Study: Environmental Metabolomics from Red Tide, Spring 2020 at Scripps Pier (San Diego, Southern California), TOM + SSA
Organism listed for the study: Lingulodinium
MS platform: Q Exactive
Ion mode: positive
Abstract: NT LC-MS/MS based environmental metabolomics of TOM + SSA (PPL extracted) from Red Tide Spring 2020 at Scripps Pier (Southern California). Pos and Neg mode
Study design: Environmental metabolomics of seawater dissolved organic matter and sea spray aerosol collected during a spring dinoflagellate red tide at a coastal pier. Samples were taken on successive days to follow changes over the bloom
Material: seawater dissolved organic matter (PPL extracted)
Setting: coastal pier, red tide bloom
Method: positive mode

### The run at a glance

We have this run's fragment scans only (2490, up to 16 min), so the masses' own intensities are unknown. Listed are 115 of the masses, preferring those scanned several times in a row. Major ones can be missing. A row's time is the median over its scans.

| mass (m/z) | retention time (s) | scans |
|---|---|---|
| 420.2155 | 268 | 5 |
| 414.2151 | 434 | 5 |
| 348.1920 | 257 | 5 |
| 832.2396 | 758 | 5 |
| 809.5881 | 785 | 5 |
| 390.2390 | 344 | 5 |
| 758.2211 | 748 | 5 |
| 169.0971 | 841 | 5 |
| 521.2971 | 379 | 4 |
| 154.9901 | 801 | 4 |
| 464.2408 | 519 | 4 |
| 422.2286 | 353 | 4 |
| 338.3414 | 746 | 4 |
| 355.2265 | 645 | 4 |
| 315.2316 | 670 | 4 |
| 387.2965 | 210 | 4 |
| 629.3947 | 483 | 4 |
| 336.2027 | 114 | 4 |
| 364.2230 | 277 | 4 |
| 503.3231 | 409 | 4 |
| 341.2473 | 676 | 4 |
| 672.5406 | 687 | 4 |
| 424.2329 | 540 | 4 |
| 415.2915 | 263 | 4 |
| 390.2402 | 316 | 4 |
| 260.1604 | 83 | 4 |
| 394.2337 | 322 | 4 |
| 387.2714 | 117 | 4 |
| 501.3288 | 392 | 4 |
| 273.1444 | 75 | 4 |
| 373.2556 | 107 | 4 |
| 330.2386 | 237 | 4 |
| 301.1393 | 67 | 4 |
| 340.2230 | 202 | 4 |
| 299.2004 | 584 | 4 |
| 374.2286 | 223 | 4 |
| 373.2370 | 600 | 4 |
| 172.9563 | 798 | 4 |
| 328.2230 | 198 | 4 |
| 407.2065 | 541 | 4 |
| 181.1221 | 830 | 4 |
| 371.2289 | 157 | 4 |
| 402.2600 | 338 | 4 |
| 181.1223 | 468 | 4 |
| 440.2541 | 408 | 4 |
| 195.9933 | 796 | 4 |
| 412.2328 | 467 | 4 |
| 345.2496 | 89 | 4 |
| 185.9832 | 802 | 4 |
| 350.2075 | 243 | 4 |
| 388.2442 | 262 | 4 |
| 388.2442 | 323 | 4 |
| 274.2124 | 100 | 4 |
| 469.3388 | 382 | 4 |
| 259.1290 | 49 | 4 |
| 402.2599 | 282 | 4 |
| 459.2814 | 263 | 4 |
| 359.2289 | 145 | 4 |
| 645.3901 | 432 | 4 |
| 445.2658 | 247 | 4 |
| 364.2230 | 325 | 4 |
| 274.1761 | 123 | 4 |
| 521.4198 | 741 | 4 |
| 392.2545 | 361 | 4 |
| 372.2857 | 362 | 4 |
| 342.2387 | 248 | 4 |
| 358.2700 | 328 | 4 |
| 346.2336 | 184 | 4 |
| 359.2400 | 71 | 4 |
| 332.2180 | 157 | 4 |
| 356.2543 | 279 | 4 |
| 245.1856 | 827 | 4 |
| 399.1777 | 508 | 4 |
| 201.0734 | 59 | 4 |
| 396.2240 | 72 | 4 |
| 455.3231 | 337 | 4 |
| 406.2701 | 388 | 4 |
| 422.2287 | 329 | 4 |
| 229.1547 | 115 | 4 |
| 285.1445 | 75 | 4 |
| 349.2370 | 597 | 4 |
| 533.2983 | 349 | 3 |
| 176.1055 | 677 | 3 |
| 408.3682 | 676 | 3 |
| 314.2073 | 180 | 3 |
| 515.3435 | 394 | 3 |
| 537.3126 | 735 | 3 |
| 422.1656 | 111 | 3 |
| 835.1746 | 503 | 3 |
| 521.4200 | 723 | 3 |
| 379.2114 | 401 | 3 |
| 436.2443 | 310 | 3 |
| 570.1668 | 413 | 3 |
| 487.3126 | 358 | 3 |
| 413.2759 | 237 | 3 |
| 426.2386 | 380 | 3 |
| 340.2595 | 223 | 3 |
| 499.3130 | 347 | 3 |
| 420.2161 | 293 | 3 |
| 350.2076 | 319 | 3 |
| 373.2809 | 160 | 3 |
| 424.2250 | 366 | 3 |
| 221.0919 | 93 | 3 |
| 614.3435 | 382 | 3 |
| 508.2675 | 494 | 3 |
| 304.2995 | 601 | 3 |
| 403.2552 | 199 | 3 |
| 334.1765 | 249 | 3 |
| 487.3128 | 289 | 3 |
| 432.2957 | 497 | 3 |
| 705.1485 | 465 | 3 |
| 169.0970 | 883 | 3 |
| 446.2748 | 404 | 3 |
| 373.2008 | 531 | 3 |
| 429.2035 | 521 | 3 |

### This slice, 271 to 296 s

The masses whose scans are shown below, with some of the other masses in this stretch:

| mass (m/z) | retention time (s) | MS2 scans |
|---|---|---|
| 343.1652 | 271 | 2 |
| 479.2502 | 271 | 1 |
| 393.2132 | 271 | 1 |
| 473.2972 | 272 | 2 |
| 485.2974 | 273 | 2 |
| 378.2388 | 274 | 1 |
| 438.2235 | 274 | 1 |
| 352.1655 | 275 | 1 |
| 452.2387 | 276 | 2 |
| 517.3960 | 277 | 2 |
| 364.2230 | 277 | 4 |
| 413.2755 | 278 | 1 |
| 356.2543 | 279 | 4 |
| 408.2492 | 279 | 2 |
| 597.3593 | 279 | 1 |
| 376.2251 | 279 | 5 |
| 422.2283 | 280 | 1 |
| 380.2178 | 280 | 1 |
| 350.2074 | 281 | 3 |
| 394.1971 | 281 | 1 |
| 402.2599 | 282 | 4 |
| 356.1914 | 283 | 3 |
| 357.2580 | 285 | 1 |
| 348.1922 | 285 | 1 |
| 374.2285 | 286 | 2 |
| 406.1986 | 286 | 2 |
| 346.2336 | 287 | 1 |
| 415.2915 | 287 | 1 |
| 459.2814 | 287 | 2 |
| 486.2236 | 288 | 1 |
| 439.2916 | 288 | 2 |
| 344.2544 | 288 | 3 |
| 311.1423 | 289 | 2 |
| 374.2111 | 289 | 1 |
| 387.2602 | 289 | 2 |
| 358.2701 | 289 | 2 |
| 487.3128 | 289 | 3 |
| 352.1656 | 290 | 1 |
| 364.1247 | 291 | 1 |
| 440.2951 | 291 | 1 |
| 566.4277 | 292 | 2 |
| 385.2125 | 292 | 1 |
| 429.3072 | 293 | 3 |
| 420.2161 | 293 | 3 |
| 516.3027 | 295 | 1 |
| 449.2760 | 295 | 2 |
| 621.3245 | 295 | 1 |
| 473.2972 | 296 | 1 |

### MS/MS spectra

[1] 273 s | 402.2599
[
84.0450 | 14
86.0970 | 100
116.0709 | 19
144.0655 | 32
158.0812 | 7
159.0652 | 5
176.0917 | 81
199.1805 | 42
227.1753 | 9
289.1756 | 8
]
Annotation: Likely formula C19H35N3O6 ([M+H]+, ion C19H36N3O6+). Estimated probability 0.99. Likely class: Polypeptides.
Assigned peaks: 289.1756 C13H25N2O5+ | 227.1753 C12H23N2O2+ | 199.1805 C11H23N2O+ | 176.0917 C7H14NO4+ | 159.0652 C7H11O4+ | 158.0812 C7H12NO3+ | 144.0655 C6H10NO3+ | 116.0709 C5H10NO2+ | 86.0970 C5H12N+ | 84.0450 C4H6NO+

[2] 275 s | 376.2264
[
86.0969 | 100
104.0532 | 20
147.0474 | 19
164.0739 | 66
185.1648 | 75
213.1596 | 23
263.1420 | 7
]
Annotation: Likely formula C17H33N3O4S ([M+H]+, ion C17H34N3O4S+). Estimated probability 0.84.
Assigned peaks: 263.1420 C11H23N2O3S+ | 213.1596 C11H21N2O2+ | 185.1648 C10H21N2O+ | 164.0739 C6H14NO2S+ | 147.0474 C6H11O2S+ | 104.0532 C4H10NS+ | 86.0969 C5H12N+

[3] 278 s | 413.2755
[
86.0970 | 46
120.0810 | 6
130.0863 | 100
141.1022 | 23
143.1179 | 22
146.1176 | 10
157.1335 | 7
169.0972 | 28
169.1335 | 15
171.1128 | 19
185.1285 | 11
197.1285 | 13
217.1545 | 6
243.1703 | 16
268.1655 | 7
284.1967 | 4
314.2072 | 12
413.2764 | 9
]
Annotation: Likely formula C20H36N4O5 ([M+H]+, ion C20H37N4O5+). Estimated probability 0.84.
Assigned peaks: 413.2764 precursor | 314.2072 C15H28N3O4+ (C5H9NO lost) | 284.1967 C14H26N3O3+ | 268.1655 C13H22N3O3+ | 243.1703 C12H23N2O3+ | 217.1545 C10H21N2O3+ | 197.1285 C10H17N2O2+ | 185.1285 C9H17N2O2+ | 171.1128 C8H15N2O2+ | 169.1335 C9H17N2O+ | 169.0972 C8H13N2O2+ | 157.1335 C8H17N2O+ | 146.1176 C7H16NO2+ | 143.1179 C7H15N2O+ | 141.1022 C7H13N2O+ | 130.0863 C6H12NO2+ | 86.0970 C5H12N+

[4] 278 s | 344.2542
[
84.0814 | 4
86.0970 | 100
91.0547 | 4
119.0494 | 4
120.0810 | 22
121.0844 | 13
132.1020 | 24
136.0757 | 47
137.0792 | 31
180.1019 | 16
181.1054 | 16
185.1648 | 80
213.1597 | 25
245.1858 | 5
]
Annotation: Likely formula C17H33N3O4 ([M+H]+, ion C17H34N3O4+). Estimated probability 0.91.
Assigned peaks: 245.1858 C12H25N2O3+ (C5H9NO lost) | 213.1597 C11H21N2O2+ | 185.1648 C10H21N2O+ | 180.1019 C10H14NO2+ | 136.0757 C8H10NO+ | 132.1020 C6H14NO2+ | 119.0494 C8H7O+ | 91.0547 C7H7+ | 86.0970 C5H12N+ | 84.0814 C5H10N+

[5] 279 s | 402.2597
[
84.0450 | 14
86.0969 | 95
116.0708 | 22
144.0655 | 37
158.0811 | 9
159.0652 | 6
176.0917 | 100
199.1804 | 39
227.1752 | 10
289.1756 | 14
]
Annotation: Likely formula C19H35N3O6 ([M+H]+, ion C19H36N3O6+). Estimated probability 0.99. Likely class: Polypeptides.
Assigned peaks: 289.1756 C13H25N2O5+ | 227.1752 C12H23N2O2+ | 199.1804 C11H23N2O+ | 176.0917 C7H14NO4+ | 159.0652 C7H11O4+ | 158.0811 C7H12NO3+ | 144.0655 C6H10NO3+ | 116.0708 C5H10NO2+ | 86.0969 C5H12N+ | 84.0450 C4H6NO+

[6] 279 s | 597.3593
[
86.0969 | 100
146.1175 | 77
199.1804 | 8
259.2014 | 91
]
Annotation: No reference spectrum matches. Formula candidates: C27H53N2O12+, score 0.33. By mass alone: 146.1175 C7H16NO2+, 86.0969 C5H12N+.

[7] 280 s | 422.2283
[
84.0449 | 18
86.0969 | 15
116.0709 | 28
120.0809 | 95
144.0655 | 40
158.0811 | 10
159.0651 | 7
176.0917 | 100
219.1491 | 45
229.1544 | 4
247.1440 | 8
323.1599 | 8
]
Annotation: Likely formula C21H31N3O6 ([M+H]+, ion C21H32N3O6+). Estimated probability 0.97.
Assigned peaks: 323.1599 C16H23N2O5+ (C5H9NO lost) | 247.1440 C14H19N2O2+ | 229.1544 C11H21N2O3+ | 219.1491 C13H19N2O+ | 176.0917 C7H14NO4+ | 159.0651 C7H11O4+ | 158.0811 C7H12NO3+ | 144.0655 C6H10NO3+ | 116.0709 C5H10NO2+ | 86.0969 C5H12N+ | 84.0449 C4H6NO+

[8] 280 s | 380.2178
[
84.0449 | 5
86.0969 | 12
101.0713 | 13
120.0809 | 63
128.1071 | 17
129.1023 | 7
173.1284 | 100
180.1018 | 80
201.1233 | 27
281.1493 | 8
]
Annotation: Likely formula C19H29N3O5 ([M+H]+, ion C19H30N3O5+). Estimated probability 1.00. Likely class: Polypeptides.
Assigned peaks: 281.1493 C14H21N2O4+ (C5H9NO lost) | 201.1233 C9H17N2O3+ | 180.1018 C10H14NO2+ | 173.1284 C8H17N2O2+ | 129.1023 C6H13N2O+ | 128.1071 C7H14NO+ | 101.0713 C4H9N2O+ | 86.0969 C5H12N+ | 84.0449 C4H6NO+

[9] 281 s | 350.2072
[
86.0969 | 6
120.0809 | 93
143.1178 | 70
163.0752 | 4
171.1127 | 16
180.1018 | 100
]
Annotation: Likely formula C18H27N3O4 ([M+H]+, ion C18H28N3O4+). Estimated probability 0.99.
Assigned peaks: 180.1018 C10H14NO2+ | 171.1127 C8H15N2O2+ | 163.0752 C10H11O2+ | 143.1178 C7H15N2O+ | 86.0969 C5H12N+

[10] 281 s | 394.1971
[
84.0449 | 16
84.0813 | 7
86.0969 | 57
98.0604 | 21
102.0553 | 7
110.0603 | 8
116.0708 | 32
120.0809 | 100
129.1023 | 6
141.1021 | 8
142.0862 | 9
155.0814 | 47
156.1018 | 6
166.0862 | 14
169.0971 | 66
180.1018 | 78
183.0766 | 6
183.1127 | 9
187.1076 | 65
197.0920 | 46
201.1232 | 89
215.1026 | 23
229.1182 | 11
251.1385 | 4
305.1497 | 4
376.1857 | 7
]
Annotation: Likely formula C19H27N3O6 ([M+H]+, ion C19H28N3O6+). Estimated probability 1.00.
Assigned peaks: 305.1497 C16H21N2O4+ (C3H7NO2 lost) | 229.1182 C10H17N2O4+ | 215.1026 C9H15N2O4+ | 201.1232 C9H17N2O3+ | 197.0920 C9H13N2O3+ | 187.1076 C8H15N2O3+ | 183.1127 C9H15N2O2+ | 183.0766 C8H11N2O3+ | 180.1018 C10H14NO2+ | 169.0971 C8H13N2O2+ | 166.0862 C9H12NO2+ | 156.1018 C8H14NO2+ | 155.0814 C7H11N2O2+ | 142.0862 C7H12NO2+ | 141.1021 C7H13N2O+ | 129.1023 C6H13N2O+ | 116.0708 C5H10NO2+ | 110.0603 C6H8NO+ | 102.0553 C4H8NO2+ | 98.0604 C5H8NO+ | 86.0969 C5H12N+ | 84.0813 C5H10N+ | 84.0449 C4H6NO+

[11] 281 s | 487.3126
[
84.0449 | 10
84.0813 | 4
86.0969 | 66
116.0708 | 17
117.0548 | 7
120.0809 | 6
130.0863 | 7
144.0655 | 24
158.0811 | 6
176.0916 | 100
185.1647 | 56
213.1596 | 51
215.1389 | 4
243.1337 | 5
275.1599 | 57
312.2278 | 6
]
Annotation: Ion formula probably C23H43N4O7+. Estimated probability 0.51.
Assigned peaks: 312.2278 C16H30N3O3+ | 275.1599 C12H23N2O5+ | 243.1337 C11H19N2O4+ | 215.1389 C10H19N2O3+ | 213.1596 C11H21N2O2+ | 185.1647 C10H21N2O+ | 176.0916 C7H14NO4+ | 158.0811 C7H12NO3+ | 144.0655 C6H10NO3+ | 130.0863 C6H12NO2+ | 117.0548 C5H9O3+ | 116.0708 C5H10NO2+ | 86.0969 C5H12N+ | 84.0813 C5H10N+ | 84.0449 C4H6NO+

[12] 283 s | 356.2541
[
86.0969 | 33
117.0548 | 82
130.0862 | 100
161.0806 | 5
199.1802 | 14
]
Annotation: Likely formula C18H33N3O4 ([M+H]+, ion C18H34N3O4+). Estimated probability 0.95.
Ranked candidates for C18H33N3O4 [M+H]+: CCC(C)C(N)C(=O)NC(C(=O)N1CCCC1C(=O)OC)C(C)CC (in silico), p=6% | CCC(C)C(NC(=O)C(N)CC(C)C)C(=O)N1CCCC1C(=O)OC (in silico), p=5% | other, p=89%
Assigned peaks: 199.1802 C11H23N2O+ | 161.0806 C7H13O4+ | 130.0862 C6H12NO2+ | 117.0548 C5H9O3+ | 86.0969 C5H12N+

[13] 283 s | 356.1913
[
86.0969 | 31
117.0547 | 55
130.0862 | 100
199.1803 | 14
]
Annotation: Ion formula probably C14H30NO9+. Estimated probability 0.59.
Assigned peaks: 117.0547 C5H9O3+

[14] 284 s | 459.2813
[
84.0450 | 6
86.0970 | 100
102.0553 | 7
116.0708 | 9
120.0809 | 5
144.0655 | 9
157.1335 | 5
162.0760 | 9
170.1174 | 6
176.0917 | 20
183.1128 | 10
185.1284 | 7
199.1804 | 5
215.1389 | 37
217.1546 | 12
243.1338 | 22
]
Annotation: Ion formula probably C21H39N4O7+. Estimated probability 0.55.
Assigned peaks: 243.1338 C11H19N2O4+ | 217.1546 C10H21N2O3+ | 215.1389 C10H19N2O3+ | 199.1804 C11H23N2O+ | 185.1284 C9H17N2O2+ | 183.1128 C9H15N2O2+ | 176.0917 C7H14NO4+ | 170.1174 C9H16NO2+ | 162.0760 C6H12NO4+ | 157.1335 C8H17N2O+ | 144.0655 C6H10NO3+ | 116.0708 C5H10NO2+ | 102.0553 C4H8NO2+ | 86.0970 C5H12N+ | 84.0450 C4H6NO+

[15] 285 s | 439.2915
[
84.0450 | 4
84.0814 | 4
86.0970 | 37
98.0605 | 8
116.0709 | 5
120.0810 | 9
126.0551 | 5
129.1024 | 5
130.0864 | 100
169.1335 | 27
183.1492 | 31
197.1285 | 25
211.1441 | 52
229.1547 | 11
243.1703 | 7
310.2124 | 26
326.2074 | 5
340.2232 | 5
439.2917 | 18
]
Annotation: Likely formula C22H38N4O5 ([M+H]+, ion C22H39N4O5+). Estimated probability 0.90.
Assigned peaks: 439.2917 precursor | 340.2232 C17H30N3O4+ (C5H9NO lost) | 326.2074 C16H28N3O4+ | 310.2124 C16H28N3O3+ | 243.1703 C12H23N2O3+ | 229.1547 C11H21N2O3+ | 211.1441 C11H19N2O2+ | 197.1285 C10H17N2O2+ | 183.1492 C10H19N2O+ | 169.1335 C9H17N2O+ | 130.0864 C6H12NO2+ | 129.1024 C6H13N2O+ | 126.0551 C6H8NO2+ | 116.0709 C5H10NO2+ | 98.0605 C5H8NO+ | 86.0970 C5H12N+ | 84.0814 C5H10N+ | 84.0450 C4H6NO+

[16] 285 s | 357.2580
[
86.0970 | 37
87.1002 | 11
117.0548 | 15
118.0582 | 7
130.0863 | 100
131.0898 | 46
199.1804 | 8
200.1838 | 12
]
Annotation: Likely formula C18H33N3O4 ([M+H]+, ion C18H34N3O4+). The selected precursor is its M+1 isotope peak. Estimated probability 0.87.

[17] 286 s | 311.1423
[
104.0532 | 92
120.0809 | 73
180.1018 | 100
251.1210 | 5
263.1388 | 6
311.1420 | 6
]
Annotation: Likely formula C15H22N2O3S ([M+H]+, ion C15H23N2O3S+). Estimated probability 1.00. Likely class: Carboxylic acids and derivatives.
Ranked candidates for C15H22N2O3S [M+H]+: COC(=O)C(Cc1ccccc1)NC(=O)C(N)CCSC (in silico), p=22% | other, p=78%
Assigned peaks: 311.1420 precursor | 263.1388 C14H19N2O3+ (CH4S lost) | 251.1210 C13H19N2OS+ (C2H4O2 lost) | 180.1018 C10H14NO2+ | 104.0532 C4H10NS+

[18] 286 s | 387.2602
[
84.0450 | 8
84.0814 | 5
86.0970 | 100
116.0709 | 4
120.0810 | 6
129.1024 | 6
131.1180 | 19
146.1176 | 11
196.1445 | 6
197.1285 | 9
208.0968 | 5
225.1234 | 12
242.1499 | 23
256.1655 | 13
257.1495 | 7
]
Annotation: Likely formula C18H34N4O5 ([M+H]+, ion C18H35N4O5+). Estimated probability 0.98.
Assigned peaks: 257.1495 C12H21N2O4+ | 256.1655 C12H22N3O3+ | 242.1499 C11H20N3O3+ | 225.1234 C11H17N2O3+ | 208.0968 C11H14NO3+ | 197.1285 C10H17N2O2+ | 196.1445 C10H18N3O+ | 146.1176 C7H16NO2+ | 131.1180 C6H15N2O+ | 129.1024 C6H13N2O+ | 116.0709 C5H10NO2+ | 86.0970 C5H12N+ | 84.0814 C5H10N+ | 84.0450 C4H6NO+

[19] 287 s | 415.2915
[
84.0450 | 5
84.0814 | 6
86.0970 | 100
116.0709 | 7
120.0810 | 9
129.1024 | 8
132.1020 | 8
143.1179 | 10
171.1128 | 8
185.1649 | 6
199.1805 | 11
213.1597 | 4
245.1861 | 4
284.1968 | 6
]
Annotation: Likely formula C20H38N4O5 ([M+H]+, ion C20H39N4O5+). Estimated probability 0.95.
Assigned peaks: 284.1968 C14H26N3O3+ | 245.1861 C12H25N2O3+ | 213.1597 C11H21N2O2+ | 199.1805 C11H23N2O+ | 185.1649 C10H21N2O+ | 171.1128 C8H15N2O2+ | 143.1179 C7H15N2O+ | 132.1020 C6H14NO2+ | 129.1024 C6H13N2O+ | 116.0709 C5H10NO2+ | 86.0970 C5H12N+ | 84.0814 C5H10N+ | 84.0450 C4H6NO+

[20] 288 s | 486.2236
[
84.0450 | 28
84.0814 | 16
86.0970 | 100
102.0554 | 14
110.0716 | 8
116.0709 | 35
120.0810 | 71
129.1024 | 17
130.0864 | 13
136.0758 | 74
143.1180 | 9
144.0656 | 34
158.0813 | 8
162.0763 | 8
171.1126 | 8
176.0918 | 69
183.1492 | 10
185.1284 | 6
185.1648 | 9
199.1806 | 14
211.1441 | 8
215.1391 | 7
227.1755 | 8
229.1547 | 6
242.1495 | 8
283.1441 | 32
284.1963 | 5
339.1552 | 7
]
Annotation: Ion formula probably C25H32N3O7+. Estimated probability 0.58.
Assigned peaks: 339.1552 C16H23N2O6+ | 283.1441 C17H19N2O2+ | 242.1495 C11H20N3O3+ | 229.1547 C11H21N2O3+ | 227.1755 C12H23N2O2+ | 215.1391 C10H19N2O3+ | 211.1441 C11H19N2O2+ | 199.1806 C11H23N2O+ | 185.1648 C10H21N2O+ | 185.1284 C9H17N2O2+ | 183.1492 C10H19N2O+ | 176.0918 C7H14NO4+ | 171.1126 C8H15N2O2+ | 162.0763 C6H12NO4+ | 158.0813 C7H12NO3+ | 144.0656 C6H10NO3+ | 143.1180 C7H15N2O+ | 136.0758 C8H10NO+ | 130.0864 C6H12NO2+ | 129.1024 C6H13N2O+ | 116.0709 C5H10NO2+ | 110.0716 C5H8N3+ | 102.0554 C4H8NO2+ | 86.0970 C5H12N+ | 84.0814 C5H10N+ | 84.0450 C4H6NO+

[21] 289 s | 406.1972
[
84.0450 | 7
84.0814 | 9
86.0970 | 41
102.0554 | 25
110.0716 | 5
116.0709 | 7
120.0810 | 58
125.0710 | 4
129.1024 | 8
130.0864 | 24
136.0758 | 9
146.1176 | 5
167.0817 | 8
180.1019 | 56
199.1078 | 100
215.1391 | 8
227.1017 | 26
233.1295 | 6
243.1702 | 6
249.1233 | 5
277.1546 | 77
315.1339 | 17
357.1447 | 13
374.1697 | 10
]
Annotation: Formula only (level 4): C20H27N3O6, [M+H]+.
Assigned peaks: 357.1447 C19H21N2O5+ | 315.1339 C17H19N2O4+ (C3H9NO2 lost) | 277.1546 C15H21N2O3+ | 249.1233 C13H17N2O3+ | 243.1702 C12H23N2O3+ | 233.1295 C13H17N2O2+ | 215.1391 C10H19N2O3+ | 199.1078 C9H15N2O3+ | 180.1019 C10H14NO2+ | 167.0817 C8H11N2O2+ | 146.1176 C7H16NO2+ | 136.0758 C8H10NO+ | 130.0864 C6H12NO2+ | 129.1024 C6H13N2O+ | 125.0710 C6H9N2O+ | 116.0709 C5H10NO2+ | 110.0716 C5H8N3+ | 102.0554 C4H8NO2+ | 86.0970 C5H12N+ | 84.0814 C5H10N+ | 84.0450 C4H6NO+

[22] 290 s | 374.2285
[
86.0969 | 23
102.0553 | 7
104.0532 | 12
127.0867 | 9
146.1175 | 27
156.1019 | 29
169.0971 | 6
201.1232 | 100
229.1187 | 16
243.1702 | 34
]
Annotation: Likely formula C17H31N3O6 ([M+H]+, ion C17H32N3O6+). Estimated probability 0.99. Likely class: Polypeptides.
Assigned peaks: 243.1702 C12H23N2O3+ | 229.1187 C10H17N2O4+ | 201.1232 C9H17N2O3+ | 169.0971 C8H13N2O2+ | 156.1019 C8H14NO2+ | 146.1175 C7H16NO2+ | 127.0867 C6H11N2O+ | 102.0553 C4H8NO2+ | 86.0969 C5H12N+

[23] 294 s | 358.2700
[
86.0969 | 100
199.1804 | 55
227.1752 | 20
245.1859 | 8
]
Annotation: Likely formula C18H35N3O4 ([M+H]+, ion C18H36N3O4+). Estimated probability 0.99.
Ranked candidates for C18H35N3O4 [M+H]+: Leu-leu-leu, CC(C)CC(N)C(=O)NC(CC(C)C)C(=O)NC(CC(C)C)C(=O)O, p=15% | Ile-Ile-Ile, CCC(C)C(N)C(=O)NC(C(=O)NC(C(=O)O)C(C)CC)C(C)CC, p=4% | other, p=81%
Assigned peaks: 245.1859 C12H25N2O3+ | 227.1752 C12H23N2O2+ | 199.1804 C11H23N2O+ | 86.0969 C5H12N+

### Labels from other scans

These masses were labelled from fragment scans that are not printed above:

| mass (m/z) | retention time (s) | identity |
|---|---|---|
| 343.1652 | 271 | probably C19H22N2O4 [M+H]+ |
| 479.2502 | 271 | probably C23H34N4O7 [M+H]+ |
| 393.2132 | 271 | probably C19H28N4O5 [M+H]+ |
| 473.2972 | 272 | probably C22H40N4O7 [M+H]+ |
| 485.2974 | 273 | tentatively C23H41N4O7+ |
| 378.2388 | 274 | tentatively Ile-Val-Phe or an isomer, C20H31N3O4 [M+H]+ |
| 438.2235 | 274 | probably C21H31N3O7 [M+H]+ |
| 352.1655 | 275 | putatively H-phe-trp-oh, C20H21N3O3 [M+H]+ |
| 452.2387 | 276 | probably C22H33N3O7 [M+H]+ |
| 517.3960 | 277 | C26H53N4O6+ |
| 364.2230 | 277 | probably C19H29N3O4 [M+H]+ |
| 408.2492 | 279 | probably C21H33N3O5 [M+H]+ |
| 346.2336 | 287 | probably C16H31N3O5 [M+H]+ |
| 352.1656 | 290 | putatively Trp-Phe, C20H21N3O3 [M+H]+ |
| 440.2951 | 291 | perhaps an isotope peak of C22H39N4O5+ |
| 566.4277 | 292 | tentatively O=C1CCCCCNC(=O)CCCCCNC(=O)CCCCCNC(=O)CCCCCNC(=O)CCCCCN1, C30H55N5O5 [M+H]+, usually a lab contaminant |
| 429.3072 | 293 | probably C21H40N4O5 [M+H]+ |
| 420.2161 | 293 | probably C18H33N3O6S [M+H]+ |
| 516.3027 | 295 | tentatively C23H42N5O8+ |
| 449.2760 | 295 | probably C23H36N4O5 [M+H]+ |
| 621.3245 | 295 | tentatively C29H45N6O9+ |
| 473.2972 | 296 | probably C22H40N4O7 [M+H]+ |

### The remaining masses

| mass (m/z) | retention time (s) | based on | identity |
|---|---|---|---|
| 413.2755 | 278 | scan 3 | probably C20H36N4O5 [M+H]+ |
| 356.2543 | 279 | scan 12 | probably C18H33N3O4 [M+H]+ |
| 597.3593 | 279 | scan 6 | no label |
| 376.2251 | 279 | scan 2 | probably C17H33N3O4S [M+H]+ |
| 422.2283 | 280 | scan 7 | probably C21H31N3O6 [M+H]+ |
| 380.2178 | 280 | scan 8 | probably C19H29N3O5 [M+H]+ |
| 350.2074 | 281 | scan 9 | probably C18H27N3O4 [M+H]+ |
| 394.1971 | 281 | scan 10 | probably C19H27N3O6 [M+H]+ |
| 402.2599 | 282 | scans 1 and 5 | probably C19H35N3O6 [M+H]+ |
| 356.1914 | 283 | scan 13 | tentatively C14H30NO9+ |
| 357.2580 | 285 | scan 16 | perhaps an isotope peak of C18H34N3O4+ |
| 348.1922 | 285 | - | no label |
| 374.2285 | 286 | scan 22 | probably C17H31N3O6 [M+H]+ |
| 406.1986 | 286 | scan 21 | probably C20H27N3O6 [M+H]+ |
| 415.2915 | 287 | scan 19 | probably C20H38N4O5 [M+H]+ |
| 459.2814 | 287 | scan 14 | tentatively C21H39N4O7+ |
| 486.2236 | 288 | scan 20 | tentatively C25H32N3O7+ |
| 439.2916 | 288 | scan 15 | probably C22H38N4O5 [M+H]+ |
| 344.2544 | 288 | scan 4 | probably C17H33N3O4 [M+H]+ |
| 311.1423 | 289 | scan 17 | probably C15H22N2O3S [M+H]+ |
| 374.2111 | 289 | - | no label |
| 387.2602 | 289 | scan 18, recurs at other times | probably C18H34N4O5 [M+H]+ (perhaps background, or a peak's tail) |
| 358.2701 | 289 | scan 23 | probably C18H35N3O4 [M+H]+ |
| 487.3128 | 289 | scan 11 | tentatively C23H43N4O7+ |
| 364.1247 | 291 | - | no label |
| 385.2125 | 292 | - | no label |